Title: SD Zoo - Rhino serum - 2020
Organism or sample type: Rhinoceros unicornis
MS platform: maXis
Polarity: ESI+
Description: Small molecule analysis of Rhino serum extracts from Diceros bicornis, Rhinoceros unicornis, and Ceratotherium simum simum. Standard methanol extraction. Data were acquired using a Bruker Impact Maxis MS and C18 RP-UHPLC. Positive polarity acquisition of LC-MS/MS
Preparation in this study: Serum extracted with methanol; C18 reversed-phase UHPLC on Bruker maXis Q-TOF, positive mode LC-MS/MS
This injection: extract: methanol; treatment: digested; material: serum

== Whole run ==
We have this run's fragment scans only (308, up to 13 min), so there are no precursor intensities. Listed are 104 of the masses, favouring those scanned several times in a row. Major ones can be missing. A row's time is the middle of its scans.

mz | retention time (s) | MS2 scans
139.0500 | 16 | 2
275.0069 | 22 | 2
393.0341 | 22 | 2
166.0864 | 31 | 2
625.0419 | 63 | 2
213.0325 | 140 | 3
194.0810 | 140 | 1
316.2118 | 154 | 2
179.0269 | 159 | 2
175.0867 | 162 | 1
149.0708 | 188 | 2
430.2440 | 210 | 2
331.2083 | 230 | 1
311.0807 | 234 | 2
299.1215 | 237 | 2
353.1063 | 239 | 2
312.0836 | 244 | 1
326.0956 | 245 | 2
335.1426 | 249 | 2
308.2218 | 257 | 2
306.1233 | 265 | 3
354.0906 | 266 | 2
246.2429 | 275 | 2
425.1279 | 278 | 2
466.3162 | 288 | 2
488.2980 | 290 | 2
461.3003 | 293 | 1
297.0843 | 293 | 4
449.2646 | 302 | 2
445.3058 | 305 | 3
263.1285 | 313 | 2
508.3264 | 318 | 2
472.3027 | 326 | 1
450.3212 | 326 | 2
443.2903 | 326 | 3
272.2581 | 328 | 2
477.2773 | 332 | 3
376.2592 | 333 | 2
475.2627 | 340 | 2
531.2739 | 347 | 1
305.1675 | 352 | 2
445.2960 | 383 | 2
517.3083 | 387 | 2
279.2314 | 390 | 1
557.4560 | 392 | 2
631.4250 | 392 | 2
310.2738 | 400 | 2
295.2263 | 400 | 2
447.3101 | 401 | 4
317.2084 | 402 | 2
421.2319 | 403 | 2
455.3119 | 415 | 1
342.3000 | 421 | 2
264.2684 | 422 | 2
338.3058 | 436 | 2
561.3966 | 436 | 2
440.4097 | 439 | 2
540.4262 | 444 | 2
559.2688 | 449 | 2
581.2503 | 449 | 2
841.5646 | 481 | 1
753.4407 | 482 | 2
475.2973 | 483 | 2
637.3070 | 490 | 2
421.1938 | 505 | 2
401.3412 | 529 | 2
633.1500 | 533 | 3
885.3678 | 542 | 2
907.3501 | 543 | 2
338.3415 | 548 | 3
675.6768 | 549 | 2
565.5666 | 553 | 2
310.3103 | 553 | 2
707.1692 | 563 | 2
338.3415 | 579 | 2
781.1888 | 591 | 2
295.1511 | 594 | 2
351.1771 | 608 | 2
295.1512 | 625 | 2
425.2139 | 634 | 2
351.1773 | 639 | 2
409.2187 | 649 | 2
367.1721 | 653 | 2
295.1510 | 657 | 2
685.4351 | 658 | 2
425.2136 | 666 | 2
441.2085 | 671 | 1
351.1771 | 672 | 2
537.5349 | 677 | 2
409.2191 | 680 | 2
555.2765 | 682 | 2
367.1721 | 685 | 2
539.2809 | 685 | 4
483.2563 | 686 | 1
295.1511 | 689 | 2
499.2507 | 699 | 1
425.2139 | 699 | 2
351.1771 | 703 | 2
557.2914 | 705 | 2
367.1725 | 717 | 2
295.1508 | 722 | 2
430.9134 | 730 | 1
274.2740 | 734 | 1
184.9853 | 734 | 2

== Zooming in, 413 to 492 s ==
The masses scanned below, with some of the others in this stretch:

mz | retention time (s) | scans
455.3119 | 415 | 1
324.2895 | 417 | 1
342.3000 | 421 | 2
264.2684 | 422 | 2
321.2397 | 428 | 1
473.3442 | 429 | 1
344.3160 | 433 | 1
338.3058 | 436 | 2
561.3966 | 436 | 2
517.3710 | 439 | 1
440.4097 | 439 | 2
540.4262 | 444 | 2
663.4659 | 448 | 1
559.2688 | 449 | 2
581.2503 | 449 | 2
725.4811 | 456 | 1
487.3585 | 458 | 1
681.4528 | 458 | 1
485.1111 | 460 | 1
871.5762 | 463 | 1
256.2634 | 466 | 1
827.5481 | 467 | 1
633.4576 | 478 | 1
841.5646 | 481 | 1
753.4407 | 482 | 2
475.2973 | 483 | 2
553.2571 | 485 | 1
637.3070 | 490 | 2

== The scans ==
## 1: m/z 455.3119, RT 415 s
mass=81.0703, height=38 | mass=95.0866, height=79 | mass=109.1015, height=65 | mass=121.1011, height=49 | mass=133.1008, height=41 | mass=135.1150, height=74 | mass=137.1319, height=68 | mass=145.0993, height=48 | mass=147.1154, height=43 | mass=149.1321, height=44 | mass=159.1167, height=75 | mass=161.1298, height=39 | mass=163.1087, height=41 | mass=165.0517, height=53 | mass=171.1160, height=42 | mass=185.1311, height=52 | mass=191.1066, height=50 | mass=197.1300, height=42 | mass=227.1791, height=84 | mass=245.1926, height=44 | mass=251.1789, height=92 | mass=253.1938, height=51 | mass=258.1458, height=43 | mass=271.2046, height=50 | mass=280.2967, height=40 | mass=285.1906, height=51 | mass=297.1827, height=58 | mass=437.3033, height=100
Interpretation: Small ions: 159.1167 C12H15+, 149.1321 C11H17+, 133.1008 C10H13+, 121.1011 C9H13+, 109.1015 C8H13+.

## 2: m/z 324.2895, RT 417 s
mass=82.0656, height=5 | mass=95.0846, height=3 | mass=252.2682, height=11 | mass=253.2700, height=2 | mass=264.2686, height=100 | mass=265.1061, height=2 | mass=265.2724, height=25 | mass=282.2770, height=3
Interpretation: Losses from the precursor: C2H4O2 to 264.2686. Likely the lipid Cer 20:1;O2 (C20H39NO3, [M+H-H2O]+).

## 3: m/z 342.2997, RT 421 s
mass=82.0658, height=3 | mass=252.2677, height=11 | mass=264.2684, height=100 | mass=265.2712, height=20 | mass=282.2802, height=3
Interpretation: Likely the lipid Cer 20:1;O2 (C20H39NO3, [M+H]+).

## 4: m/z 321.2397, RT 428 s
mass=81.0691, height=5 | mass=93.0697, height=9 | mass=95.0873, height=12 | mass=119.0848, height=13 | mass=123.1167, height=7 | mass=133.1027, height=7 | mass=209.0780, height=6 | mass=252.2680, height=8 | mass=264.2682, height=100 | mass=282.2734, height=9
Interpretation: The ion is C18H34NaO3+. Another ion of the same compound would help confirm this. Much of the strong signal is not assigned to this ion.

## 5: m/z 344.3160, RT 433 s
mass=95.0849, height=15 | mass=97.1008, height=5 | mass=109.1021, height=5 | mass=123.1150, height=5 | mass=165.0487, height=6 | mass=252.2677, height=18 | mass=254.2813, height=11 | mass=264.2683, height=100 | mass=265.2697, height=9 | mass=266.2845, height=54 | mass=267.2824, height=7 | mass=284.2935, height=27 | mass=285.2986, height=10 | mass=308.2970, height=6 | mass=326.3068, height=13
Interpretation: Losses from the precursor: H2O to 326.3068. Peaks explained: 266.2845 C18H36N+, 264.2683 C18H34N+. A weak lead: Cer 20:0;O2, C20H41NO3, [M+H]+.

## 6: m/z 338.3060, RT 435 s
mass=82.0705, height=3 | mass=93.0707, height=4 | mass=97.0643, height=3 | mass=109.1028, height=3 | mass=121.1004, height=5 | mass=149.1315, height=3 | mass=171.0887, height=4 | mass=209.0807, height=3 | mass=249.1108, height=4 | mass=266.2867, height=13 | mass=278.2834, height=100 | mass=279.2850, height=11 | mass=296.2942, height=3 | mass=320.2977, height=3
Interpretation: Tentative formulas, best first: C21H40NO2+ 0.81. Top candidate: [M+H]+ of C21H39NO2. If C21H40NO2+: assigned ions: 278.2834 C19H36N+, 121.1004 C9H13+.

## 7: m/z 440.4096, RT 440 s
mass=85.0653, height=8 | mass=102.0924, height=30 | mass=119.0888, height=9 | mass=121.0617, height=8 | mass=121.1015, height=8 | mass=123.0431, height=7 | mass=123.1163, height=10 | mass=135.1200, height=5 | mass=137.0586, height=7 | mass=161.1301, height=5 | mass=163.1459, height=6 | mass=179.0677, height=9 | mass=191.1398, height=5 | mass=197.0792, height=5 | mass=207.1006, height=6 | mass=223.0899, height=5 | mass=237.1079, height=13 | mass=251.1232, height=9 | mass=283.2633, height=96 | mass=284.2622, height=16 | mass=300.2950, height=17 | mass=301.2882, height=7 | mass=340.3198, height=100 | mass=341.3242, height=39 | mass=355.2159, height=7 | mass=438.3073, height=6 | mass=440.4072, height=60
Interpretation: Small ions: 123.1163 C9H15+, 121.1015 C9H13+, 85.0653 C5H9O+.

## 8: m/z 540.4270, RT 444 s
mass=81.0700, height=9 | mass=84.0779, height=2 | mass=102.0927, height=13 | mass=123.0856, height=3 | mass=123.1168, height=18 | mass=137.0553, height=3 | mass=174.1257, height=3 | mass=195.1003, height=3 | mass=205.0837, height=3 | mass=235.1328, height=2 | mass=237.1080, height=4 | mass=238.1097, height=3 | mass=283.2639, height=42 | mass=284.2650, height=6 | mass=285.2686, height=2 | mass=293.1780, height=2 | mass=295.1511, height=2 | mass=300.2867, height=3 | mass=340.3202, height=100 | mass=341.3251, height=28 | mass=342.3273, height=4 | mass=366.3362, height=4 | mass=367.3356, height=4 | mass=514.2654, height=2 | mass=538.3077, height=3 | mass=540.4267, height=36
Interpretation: C31H58NO6+; most likely C31H57NO6 as [M+H]+. No structure assigned. Class: Fatty Acyls.
Structure candidates for C31H57NO6 [M+H]+, most likely first: CCCCCCCCCCCCCCCC(=O)OCCN1C(C)(C)CC(OC(=O)CCC(=O)O)CC1(C)C (in silico), p=0.23; not listed, p=0.77

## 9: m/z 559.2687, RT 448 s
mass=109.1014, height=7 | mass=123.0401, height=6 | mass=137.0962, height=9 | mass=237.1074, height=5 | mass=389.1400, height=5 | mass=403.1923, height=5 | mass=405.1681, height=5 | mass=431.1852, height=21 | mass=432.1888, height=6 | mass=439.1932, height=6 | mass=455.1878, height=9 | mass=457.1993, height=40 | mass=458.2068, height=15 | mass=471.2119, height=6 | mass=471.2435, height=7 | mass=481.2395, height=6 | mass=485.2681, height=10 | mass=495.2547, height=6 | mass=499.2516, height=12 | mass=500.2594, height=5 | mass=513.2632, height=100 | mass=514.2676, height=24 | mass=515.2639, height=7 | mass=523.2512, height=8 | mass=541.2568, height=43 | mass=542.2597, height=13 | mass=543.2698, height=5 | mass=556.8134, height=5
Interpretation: Losses from the precursor: CH2O2 to 513.2632. Best ion formula, uncertain: C34H39O7+.
Structure candidates for C34H38O7 [M+H]+, most likely first: CC1(C)CCCC2(C)C3=CC(=O)C(=O)C(=C4C(=O)C5C(C)(C)CCCC5(C)c5cc(O)c(O)cc54)C3=C(O)C(O)=C12, p=0.22; CC(=O)C1=C(O)C2(O)C(=O)C3=C(O)c4c(O)ccc(-c5ccc(C(C)C)cc5)c4CC3(C)CC2(C)C(C(C)C)C1=O, p=0.06; not listed, p=0.72

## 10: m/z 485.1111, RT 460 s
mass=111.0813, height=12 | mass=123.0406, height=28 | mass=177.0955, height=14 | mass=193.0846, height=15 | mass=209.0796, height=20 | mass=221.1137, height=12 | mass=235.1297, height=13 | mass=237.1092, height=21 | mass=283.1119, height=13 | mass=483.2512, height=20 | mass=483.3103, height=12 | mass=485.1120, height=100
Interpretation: Best ion formula, uncertain: C23H21F3N2NaO3S+. Another ion of the same compound would help confirm this.

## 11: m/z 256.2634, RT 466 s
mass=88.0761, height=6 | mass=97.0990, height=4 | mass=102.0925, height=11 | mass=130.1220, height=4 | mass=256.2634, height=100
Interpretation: C16H34NO+; most likely C16H33NO as [M+H]+. No structure assigned.

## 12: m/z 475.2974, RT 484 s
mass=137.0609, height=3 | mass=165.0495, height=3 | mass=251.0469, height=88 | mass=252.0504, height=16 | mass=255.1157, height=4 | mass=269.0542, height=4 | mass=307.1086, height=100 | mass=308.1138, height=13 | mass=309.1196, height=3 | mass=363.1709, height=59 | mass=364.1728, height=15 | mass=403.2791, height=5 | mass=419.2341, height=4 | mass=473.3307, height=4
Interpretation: Peaks explained: 363.1709 C20H28O4P+, 307.1086 C16H20O4P+, 251.0469 C12H12O4P+. C28H44O4P+; most likely C28H43O4P as [M+H]+. No structure assigned. Class: Organic phosphoric acids and derivatives.

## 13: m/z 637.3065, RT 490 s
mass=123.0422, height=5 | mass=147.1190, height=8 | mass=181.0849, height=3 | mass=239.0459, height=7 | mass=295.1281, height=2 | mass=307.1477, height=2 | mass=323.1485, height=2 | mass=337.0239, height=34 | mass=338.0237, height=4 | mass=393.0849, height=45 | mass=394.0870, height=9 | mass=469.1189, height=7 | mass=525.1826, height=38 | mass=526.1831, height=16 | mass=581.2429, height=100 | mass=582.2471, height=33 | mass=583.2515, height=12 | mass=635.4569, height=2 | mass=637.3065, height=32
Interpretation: Peaks explained: 581.2429 C29H43O8P2+, 469.1189 C21H27O8P2+, 337.0239 C11H15O8P2+, 239.0459 C11H12O4P+. Best ion formula, uncertain: C33H51O8P2+.

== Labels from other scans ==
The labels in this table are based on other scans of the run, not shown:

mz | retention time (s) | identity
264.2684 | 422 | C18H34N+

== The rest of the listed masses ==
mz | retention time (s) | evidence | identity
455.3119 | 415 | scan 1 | no label
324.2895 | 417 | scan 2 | likely Cer 20:1;O2, C20H39NO3 [M+H-H2O]+
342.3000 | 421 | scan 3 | likely Cer 20:1;O2, C20H39NO3 [M+H]+
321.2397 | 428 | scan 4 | probably C18H34NaO3+ (the spectrum may be mixed)
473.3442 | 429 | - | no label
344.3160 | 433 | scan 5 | tentatively Cer 20:0;O2, C20H41NO3 [M+H]+
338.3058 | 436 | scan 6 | no label
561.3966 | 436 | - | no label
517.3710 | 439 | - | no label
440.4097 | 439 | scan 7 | no label
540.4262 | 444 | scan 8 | probably C31H57NO6 [M+H]+
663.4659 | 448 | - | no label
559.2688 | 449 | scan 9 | tentatively C34H39O7+
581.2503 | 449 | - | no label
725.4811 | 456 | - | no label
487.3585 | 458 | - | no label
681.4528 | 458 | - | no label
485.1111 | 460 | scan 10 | tentatively C23H21F3N2NaO3S+
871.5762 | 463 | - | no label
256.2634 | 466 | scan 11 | probably C16H33NO [M+H]+
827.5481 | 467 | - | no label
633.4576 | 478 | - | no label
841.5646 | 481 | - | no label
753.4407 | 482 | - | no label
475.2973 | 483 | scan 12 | probably C28H43O4P [M+H]+
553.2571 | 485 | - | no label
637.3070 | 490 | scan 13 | tentatively C33H51O8P2+